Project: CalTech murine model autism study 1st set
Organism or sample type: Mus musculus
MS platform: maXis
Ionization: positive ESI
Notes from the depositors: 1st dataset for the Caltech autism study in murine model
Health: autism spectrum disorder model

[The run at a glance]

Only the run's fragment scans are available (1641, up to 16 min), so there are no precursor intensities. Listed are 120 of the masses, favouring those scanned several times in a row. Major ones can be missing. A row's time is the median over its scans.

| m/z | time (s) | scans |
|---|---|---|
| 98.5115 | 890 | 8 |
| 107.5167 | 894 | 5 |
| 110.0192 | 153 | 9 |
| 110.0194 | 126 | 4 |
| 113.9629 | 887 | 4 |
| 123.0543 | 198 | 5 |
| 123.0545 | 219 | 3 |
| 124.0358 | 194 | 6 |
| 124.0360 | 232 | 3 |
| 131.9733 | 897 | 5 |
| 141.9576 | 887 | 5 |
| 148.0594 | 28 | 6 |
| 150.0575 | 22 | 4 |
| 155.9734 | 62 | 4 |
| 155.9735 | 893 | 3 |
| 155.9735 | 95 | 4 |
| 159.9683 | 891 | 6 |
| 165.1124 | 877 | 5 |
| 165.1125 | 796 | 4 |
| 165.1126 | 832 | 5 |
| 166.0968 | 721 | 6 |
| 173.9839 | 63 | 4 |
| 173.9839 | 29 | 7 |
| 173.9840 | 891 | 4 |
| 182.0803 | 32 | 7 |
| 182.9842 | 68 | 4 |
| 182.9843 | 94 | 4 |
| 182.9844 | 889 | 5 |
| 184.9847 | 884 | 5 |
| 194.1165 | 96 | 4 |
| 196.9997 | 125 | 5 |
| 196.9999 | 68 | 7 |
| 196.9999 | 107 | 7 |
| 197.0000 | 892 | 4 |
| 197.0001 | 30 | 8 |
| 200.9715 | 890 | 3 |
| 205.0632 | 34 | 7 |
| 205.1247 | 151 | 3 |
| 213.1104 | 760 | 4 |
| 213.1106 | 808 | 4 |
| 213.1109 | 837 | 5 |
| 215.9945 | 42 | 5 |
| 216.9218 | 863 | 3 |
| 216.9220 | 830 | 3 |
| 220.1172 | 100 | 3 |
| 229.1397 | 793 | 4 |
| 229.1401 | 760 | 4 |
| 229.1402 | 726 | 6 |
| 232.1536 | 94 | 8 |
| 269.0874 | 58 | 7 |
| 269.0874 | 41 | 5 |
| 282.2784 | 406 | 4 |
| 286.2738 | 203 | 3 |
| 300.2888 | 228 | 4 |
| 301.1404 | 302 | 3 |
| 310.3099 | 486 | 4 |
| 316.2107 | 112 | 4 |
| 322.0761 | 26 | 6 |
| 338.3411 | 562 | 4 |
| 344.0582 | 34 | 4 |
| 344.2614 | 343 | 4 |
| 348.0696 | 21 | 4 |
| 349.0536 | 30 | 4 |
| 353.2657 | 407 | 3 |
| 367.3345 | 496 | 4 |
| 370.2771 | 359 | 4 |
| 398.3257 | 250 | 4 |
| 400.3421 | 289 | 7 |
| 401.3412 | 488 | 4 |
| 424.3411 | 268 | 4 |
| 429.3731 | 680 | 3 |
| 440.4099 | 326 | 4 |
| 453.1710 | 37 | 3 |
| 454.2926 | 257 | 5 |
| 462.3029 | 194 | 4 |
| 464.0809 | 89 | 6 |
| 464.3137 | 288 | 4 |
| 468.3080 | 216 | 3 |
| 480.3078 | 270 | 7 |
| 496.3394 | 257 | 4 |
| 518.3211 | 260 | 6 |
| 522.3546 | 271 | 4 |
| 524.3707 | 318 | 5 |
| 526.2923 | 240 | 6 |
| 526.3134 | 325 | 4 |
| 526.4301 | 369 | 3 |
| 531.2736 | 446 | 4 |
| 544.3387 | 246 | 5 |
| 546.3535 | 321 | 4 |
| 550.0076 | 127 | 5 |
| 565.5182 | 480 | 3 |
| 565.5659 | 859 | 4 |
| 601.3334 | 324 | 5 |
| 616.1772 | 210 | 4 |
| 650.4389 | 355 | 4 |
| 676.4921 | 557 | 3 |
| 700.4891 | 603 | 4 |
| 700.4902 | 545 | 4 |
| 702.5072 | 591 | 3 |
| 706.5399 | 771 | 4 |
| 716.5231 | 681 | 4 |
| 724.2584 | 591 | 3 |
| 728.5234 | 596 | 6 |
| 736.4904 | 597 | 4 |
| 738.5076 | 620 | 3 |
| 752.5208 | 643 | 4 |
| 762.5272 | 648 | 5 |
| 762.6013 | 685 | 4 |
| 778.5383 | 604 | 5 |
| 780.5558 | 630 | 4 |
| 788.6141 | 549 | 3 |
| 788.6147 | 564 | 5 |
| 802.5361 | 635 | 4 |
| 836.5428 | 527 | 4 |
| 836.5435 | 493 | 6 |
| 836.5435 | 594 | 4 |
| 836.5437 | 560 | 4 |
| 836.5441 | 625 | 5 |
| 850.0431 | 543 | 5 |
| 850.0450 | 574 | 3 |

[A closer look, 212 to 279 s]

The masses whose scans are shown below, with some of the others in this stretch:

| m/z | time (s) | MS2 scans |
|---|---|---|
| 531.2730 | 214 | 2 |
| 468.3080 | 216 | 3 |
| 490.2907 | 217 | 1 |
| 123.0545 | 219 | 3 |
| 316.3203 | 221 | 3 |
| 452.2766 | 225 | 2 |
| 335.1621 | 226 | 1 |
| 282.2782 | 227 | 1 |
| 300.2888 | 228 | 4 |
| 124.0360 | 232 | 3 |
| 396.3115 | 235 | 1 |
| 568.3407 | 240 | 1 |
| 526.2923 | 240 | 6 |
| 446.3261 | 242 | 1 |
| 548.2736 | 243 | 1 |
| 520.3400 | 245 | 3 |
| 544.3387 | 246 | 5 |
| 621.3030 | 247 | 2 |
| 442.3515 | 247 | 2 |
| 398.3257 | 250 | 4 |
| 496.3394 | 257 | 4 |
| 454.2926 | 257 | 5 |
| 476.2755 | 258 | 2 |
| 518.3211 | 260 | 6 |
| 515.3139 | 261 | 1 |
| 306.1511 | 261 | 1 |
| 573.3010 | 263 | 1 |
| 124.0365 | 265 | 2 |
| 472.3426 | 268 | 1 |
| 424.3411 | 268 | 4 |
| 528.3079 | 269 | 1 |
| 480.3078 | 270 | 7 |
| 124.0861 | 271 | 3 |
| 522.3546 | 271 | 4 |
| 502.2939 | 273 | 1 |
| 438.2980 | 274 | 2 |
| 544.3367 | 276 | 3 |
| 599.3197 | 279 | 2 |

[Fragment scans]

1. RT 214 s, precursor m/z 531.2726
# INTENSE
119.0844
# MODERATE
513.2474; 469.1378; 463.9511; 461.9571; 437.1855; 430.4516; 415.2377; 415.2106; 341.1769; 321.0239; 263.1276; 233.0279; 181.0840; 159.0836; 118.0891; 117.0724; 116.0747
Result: Small ions: 119.0844 C9H11+. No confident formula. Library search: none.

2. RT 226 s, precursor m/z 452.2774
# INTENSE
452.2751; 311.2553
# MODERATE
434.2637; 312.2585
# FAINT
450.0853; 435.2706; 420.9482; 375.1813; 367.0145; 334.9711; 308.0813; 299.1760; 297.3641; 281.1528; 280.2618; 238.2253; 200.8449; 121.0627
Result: Lipid: LPE 16:1 (C21H42NO7P, [M+H]+).
Fragment ions:
121.0627: C8H9O+
280.2618: C18H34NO+
311.2553: C19H35O3+
434.2637: C21H41NO6P+ loss of H2O
452.2751: precursor

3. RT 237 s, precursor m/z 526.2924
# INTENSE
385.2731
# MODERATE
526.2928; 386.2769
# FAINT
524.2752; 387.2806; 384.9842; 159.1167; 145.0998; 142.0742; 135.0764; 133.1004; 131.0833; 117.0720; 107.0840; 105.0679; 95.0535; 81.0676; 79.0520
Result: Level 3: LPE 22:6 | C27H44NO7P | [M+H]+. The chain is known only by its carbons and double bonds.
Fragment ions:
107.0840: C8H11+
133.1004: C10H13+
385.2731: C25H37O3+
526.2928: precursor

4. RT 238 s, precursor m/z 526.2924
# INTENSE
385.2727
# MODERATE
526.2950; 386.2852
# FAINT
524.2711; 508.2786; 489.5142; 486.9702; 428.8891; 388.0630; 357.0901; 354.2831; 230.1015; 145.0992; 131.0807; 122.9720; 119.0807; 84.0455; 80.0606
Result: lysophosphatidylethanolamine; LPE 22:6; C27H44NO7P; [M+H]+. Double-bond position and branching are not determined.
Fragment ions:
145.0992: C11H13+
385.2727: C25H37O3+
508.2786: C27H43NO6P+ loss of H2O
526.2950: precursor

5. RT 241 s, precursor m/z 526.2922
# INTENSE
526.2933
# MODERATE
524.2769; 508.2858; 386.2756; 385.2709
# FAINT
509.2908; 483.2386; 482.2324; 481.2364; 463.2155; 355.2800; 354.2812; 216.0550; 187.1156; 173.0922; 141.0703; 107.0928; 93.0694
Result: Fragments are those of a lysophosphatidylethanolamine. Mass fits LPE 22:6, C27H44NO7P, as [M+H]+. Double-bond position and branching are not determined.
Fragment ions:
93.0694: C7H9+
355.2800: C21H39O4+
385.2709: C25H37O3+
526.2933: precursor

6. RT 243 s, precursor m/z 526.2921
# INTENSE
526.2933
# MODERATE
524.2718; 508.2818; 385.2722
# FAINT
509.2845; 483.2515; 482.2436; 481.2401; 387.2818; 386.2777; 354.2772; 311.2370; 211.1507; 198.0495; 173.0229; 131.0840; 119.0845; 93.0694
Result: Fragments are those of a lysophosphatidylethanolamine. Mass fits LPE 22:6, C27H44NO7P, as [M+H]+. Double-bond position and branching are not determined.
Fragment ions:
119.0845: C9H11+
131.0840: C10H11+
311.2370: C22H31O+
354.2772: C24H36NO+
385.2722: C25H37O3+
508.2818: C27H43NO6P+ loss of H2O
526.2933: precursor

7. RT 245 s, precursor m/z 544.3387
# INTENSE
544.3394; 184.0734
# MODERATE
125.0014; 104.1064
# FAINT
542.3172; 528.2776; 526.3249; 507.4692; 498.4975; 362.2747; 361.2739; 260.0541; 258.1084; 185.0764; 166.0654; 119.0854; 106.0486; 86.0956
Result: Fragments are those of a lysophosphatidylcholine. Mass fits LPC 20:4, C28H50NO7P, as [M+H]+.
Fragment ions:
104.1064: C5H14NO+
106.0486: C3H8NO3+
119.0854: C9H11+
526.3249: C28H49NO6P+ loss of H2O
544.3394: precursor

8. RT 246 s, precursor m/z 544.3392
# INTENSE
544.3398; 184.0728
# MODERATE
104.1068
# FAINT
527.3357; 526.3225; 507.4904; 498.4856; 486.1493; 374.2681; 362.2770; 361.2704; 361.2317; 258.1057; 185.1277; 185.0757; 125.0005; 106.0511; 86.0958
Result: LPC 20:4, C28H50NO7P, [M+H]+; lysophosphatidylcholine by its class-specific fragments. The chain is known only by its carbons and double bonds.
Fragment ions:
86.0958: C5H12N+
104.1068: C5H14NO+
184.0728: C5H15NO4P+
361.2704: C23H37O3+
526.3225: C28H49NO6P+ loss of H2O
544.3398: precursor

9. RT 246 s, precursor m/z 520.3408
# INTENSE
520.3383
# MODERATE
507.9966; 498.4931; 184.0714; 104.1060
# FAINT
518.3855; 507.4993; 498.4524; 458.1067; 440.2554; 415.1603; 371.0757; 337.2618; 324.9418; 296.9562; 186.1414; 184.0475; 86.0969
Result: Lipid: LPC 18:2 (C26H50NO7P, [M+H]+). Double-bond position and branching are not determined.
Fragment ions:
86.0969: C5H12N+
104.1060: C5H14NO+
184.0714: C5H15NO4P+
440.2554: C23H39NO5P+
520.3383: precursor

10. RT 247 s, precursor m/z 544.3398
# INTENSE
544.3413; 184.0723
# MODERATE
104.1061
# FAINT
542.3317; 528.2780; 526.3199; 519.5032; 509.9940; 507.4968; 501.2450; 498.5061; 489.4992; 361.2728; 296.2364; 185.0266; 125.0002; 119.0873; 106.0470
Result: LPC 20:4, C28H50NO7P, [M+H]+; lysophosphatidylcholine by its class-specific fragments.
Fragment ions:
104.1061: C5H14NO+
184.0723: C5H15NO4P+
296.2364: C21H30N+
361.2728: C23H37O3+
544.3413: precursor

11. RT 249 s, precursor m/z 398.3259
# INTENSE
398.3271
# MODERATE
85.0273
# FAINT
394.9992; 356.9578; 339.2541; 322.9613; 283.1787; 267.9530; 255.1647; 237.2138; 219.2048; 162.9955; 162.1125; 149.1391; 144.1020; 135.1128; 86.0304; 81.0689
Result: Fragments are those of a acylcarnitine. Mass fits CAR 16:1, C23H43NO4, as [M+H]+. The chain is known only by its carbons and double bonds.
Fragment ions:
81.0689: C6H9+
85.0273: C4H5O2+
144.1020: C7H14NO2+
162.1125: C7H16NO3+
398.3271: precursor

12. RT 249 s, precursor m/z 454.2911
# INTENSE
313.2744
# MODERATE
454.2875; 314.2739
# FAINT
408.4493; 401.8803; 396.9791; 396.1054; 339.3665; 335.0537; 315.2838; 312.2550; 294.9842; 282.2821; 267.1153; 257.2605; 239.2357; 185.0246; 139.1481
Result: LPE 16:0, C21H44NO7P, [M+H]+; lysophosphatidylethanolamine by its class-specific fragments.

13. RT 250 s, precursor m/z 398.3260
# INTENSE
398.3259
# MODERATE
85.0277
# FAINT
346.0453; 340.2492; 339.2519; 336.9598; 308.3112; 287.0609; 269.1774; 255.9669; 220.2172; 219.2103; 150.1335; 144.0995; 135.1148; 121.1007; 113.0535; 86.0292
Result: acylcarnitine; CAR 16:1; C23H43NO4; [M+H]+.
Fragment ions:
85.0277: C4H5O2+
121.1007: C9H13+
135.1148: C10H15+
219.2103: C16H27+
339.2519: C20H35O4+ loss of C3H9N
398.3259: precursor

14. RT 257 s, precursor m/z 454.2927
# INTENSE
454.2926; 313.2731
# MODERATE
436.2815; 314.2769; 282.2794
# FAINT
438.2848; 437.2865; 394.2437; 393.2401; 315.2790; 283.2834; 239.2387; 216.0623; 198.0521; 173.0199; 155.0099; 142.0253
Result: lysophosphatidylethanolamine; LPE 16:0; C21H44NO7P; [M+H]+. Branching and the place of the chain on the backbone are not determined.
Fragment ions:
313.2731: C19H37O3+
393.2401: C19H38O6P+ loss of C2H7NO
436.2815: C21H43NO6P+ loss of H2O
454.2926: precursor

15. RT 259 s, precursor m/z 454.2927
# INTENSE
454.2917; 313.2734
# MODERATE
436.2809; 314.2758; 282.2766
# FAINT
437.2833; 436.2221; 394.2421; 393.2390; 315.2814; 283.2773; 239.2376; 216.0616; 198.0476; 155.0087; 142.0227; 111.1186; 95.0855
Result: lysophosphatidylethanolamine; LPE 16:0; C21H44NO7P; [M+H]+. Branching and the place of the chain on the backbone are not determined.
Fragment ions:
282.2766: C18H36NO+
313.2734: C19H37O3+
393.2390: C19H38O6P+ loss of C2H7NO
436.2809: C21H43NO6P+ loss of H2O
454.2917: precursor

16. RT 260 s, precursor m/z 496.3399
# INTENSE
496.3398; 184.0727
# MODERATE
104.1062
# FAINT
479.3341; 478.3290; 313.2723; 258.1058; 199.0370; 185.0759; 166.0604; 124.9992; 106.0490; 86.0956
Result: Lipid: LPC 16:0 (C24H50NO7P, [M+H]+). The spectrum gives chain length, not branching or attachment site.
Fragment ions:
104.1062: C5H14NO+
124.9992: C2H6O4P+
184.0727: C5H15NO4P+
313.2723: C19H37O3+
478.3290: C24H49NO6P+ loss of H2O
496.3398: precursor

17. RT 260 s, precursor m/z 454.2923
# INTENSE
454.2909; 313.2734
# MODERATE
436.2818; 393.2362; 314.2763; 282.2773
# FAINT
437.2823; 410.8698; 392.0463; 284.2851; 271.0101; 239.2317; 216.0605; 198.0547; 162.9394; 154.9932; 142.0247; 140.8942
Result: Level 3: LPE 16:0 | C21H44NO7P | [M+H]+. Branching and the place of the chain on the backbone are not determined.
Fragment ions:
142.0247: C2H9NO4P+
216.0605: C5H15NO6P+
282.2773: C18H36NO+
313.2734: C19H37O3+
393.2362: C19H38O6P+ loss of C2H7NO
436.2818: C21H43NO6P+ loss of H2O
454.2909: precursor

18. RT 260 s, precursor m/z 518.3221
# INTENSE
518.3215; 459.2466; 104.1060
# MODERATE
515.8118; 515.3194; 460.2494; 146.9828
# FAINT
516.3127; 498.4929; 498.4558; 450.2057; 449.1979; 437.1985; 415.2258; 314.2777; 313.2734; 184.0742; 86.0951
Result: Elutes with scan 16, and the two masses fit one molecule, C24H50NO7P, as [M+H]+ there and [M+Na]+ here. C24H50NO7P, [M+Na]+: LPC 16:0 or an isomer (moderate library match). Belongs to lysophosphatidylcholine.
Fragment ions:
86.0951: C5H12N+
104.1060: C5H14NO+
146.9828: C4H4O4P+
459.2466: C21H41NaO7P+ loss of C3H9N
518.3215: precursor

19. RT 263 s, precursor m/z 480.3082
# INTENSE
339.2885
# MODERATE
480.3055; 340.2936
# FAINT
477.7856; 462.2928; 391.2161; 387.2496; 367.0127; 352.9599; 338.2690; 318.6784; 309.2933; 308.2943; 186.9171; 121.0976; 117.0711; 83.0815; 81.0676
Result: lysophosphatidylethanolamine; LPE 18:1; C23H46NO7P; [M+H]+.
Fragment ions:
308.2943: C20H38NO+
339.2885: C21H39O3+
480.3055: precursor

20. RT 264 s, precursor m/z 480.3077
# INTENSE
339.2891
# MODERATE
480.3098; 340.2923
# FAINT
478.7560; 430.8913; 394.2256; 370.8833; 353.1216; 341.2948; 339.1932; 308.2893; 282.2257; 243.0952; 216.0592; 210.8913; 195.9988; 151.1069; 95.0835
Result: LPE 18:1, C23H46NO7P, [M+H]+; lysophosphatidylethanolamine by its class-specific fragments. The chain is known only by its carbons and double bonds.
Fragment ions:
195.9988: C4H7NO6P+
339.2891: C21H39O3+
480.3098: precursor

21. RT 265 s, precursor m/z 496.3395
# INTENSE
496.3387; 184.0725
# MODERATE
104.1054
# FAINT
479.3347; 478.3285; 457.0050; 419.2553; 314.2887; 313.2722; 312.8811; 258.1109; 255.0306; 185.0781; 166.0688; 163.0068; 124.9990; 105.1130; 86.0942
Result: [M+H]+ of LPC 16:0, C24H50NO7P (rule-based lipid annotation).
Fragment ions:
104.1054: C5H14NO+
184.0725: C5H15NO4P+
313.2722: C19H37O3+
478.3285: C24H49NO6P+ loss of H2O
496.3387: precursor

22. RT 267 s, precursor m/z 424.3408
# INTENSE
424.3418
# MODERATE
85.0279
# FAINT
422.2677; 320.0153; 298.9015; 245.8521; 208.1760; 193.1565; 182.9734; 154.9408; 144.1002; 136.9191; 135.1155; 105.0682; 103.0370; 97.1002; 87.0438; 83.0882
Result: Composition C25H46NO4+; not identified further. Class: Fatty Acyls.
Fragment ions:
85.0279: C4H5O2+
87.0438: C4H7O2+
97.1002: C7H13+
103.0370: C4H7O3+
105.0682: C8H9+
135.1155: C10H15+
144.1002: C7H14NO2+
193.1565: C13H21O+
424.3418: precursor

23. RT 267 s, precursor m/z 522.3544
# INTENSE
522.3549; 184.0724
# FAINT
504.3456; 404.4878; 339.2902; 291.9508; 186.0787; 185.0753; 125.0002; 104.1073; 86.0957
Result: Composition C26H53NO7P+; not identified further. Class: Glycerophospholipids.
Fragment ions:
184.0724: C5H15NO4P+
522.3549: precursor

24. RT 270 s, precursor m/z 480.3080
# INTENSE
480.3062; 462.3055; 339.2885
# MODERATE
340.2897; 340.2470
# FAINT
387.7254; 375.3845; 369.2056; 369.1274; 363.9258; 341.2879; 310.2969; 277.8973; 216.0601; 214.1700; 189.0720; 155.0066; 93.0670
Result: LPE 18:1, C23H46NO7P, [M+H]+; lysophosphatidylethanolamine by its class-specific fragments. The chain is known only by its carbons and double bonds.
Fragment ions:
216.0601: C5H15NO6P+
339.2885: C21H39O3+
340.2470: C19H34NO4+
480.3062: precursor

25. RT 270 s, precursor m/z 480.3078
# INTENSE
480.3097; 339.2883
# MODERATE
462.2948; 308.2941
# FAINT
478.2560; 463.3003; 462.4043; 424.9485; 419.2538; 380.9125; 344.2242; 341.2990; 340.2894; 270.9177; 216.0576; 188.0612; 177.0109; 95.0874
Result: LPE 18:1, C23H46NO7P, [M+H]+; lysophosphatidylethanolamine by its class-specific fragments.
Fragment ions:
308.2941: C20H38NO+
339.2883: C21H39O3+
419.2538: C21H40O6P+ loss of C2H7NO
462.2948: C23H45NO6P+ loss of H2O
480.3097: precursor

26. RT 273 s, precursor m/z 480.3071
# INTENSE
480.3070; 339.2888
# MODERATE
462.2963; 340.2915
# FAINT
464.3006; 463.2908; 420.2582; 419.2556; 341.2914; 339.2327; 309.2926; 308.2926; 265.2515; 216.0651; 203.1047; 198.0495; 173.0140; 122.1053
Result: LPE 18:1, C23H46NO7P, [M+H]+; lysophosphatidylethanolamine by its class-specific fragments.
Fragment ions:
308.2926: C20H38NO+
339.2888: C21H39O3+
419.2556: C21H40O6P+ loss of C2H7NO
462.2963: C23H45NO6P+ loss of H2O
480.3070: precursor

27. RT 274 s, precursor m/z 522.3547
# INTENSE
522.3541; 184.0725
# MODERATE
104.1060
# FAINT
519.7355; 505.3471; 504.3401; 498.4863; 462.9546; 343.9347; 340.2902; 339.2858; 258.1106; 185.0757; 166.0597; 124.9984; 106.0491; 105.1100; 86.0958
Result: Level 3: LPC 18:1 | C26H52NO7P | [M+H]+.
Fragment ions:
104.1060: C5H14NO+
124.9984: C2H6O4P+
184.0725: C5H15NO4P+
339.2858: C21H39O3+
504.3401: C26H51NO6P+ loss of H2O
522.3541: precursor

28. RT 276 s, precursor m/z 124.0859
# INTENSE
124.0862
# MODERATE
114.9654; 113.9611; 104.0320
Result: Composition C6H10N3+; not identified further. A better scan would help confirm this.

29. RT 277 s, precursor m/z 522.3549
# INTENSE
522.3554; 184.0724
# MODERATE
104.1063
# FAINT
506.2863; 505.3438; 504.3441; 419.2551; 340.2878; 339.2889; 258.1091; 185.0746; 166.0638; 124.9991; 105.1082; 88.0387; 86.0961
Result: Fragments are those of a lysophosphatidylcholine. Mass fits LPC 18:1, C26H52NO7P, as [M+H]+.
Fragment ions:
86.0961: C5H12N+
104.1063: C5H14NO+
124.9991: C2H6O4P+
184.0724: C5H15NO4P+
504.3441: C26H51NO6P+ loss of H2O
522.3554: precursor

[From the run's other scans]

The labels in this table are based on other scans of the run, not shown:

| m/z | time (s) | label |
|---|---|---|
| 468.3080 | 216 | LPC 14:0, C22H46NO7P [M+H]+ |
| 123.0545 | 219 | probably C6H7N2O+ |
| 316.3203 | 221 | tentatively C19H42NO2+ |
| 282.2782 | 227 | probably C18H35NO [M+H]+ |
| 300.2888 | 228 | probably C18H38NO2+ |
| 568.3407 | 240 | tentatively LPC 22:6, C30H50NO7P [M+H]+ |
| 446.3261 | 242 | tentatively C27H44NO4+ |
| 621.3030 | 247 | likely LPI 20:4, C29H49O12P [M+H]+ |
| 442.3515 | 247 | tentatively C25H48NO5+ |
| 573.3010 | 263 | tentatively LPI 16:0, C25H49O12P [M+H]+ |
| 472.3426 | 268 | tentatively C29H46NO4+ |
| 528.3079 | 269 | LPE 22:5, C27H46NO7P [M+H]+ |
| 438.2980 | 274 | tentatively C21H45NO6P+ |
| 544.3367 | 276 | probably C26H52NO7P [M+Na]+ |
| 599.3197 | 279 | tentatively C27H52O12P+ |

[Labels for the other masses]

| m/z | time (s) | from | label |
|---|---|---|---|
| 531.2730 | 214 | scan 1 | no label |
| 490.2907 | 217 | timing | probably [M+Na]+ of the molecule that gives 468.3080 (LPC 14:0) |
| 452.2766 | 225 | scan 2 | LPE 16:1, C21H42NO7P [M+H]+ |
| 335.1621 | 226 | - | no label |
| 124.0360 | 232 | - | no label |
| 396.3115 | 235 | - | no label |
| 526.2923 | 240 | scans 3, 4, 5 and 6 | LPE 22:6, C27H44NO7P [M+H]+ |
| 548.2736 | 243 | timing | probably [M+Na]+ of the molecule that gives 526.2923 (LPE 22:6) |
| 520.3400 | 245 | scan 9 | LPC 18:2, C26H50NO7P [M+H]+ |
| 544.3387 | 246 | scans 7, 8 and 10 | LPC 20:4, C28H50NO7P [M+H]+ |
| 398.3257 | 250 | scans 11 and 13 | CAR 16:1, C23H43NO4 [M+H]+ |
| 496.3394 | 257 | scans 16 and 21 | LPC 16:0, C24H50NO7P [M+H]+ |
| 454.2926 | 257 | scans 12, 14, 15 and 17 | LPE 16:0, C21H44NO7P [M+H]+ |
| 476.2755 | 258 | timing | probably [M+Na]+ of the molecule that gives 454.2926 (LPE 16:0) |
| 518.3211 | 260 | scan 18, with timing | probably [M+Na]+ of the molecule that gives 496.3394 (LPC 16:0) |
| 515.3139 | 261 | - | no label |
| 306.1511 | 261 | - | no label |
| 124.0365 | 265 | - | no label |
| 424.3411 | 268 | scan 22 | C25H46NO4+ |
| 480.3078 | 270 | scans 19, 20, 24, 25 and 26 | LPE 18:1, C23H46NO7P [M+H]+ |
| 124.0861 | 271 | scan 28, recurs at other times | probably C6H10N3+ (perhaps background, or a peak's tail) |
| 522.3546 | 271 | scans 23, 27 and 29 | LPC 18:1, C26H52NO7P [M+H]+ |
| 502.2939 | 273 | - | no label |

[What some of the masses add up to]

- At 216 s, 2 masses probably come from one molecule, LPC 14:0 (C22H46NO7P): 468.3080 [M+H]+ and 490.2907 [M+Na]+.
- At 240 s, 2 masses probably come from one molecule, LPE 22:6 (C27H44NO7P): 526.2923 [M+H]+ and 548.2736 [M+Na]+.
- At 257 s, 2 masses probably come from one molecule, LPC 16:0 (C24H50NO7P): 496.3394 [M+H]+ and 518.3211 [M+Na]+.
- At 257 s, 2 masses probably come from one molecule, LPE 16:0 (C21H44NO7P): 454.2926 [M+H]+ and 476.2755 [M+Na]+.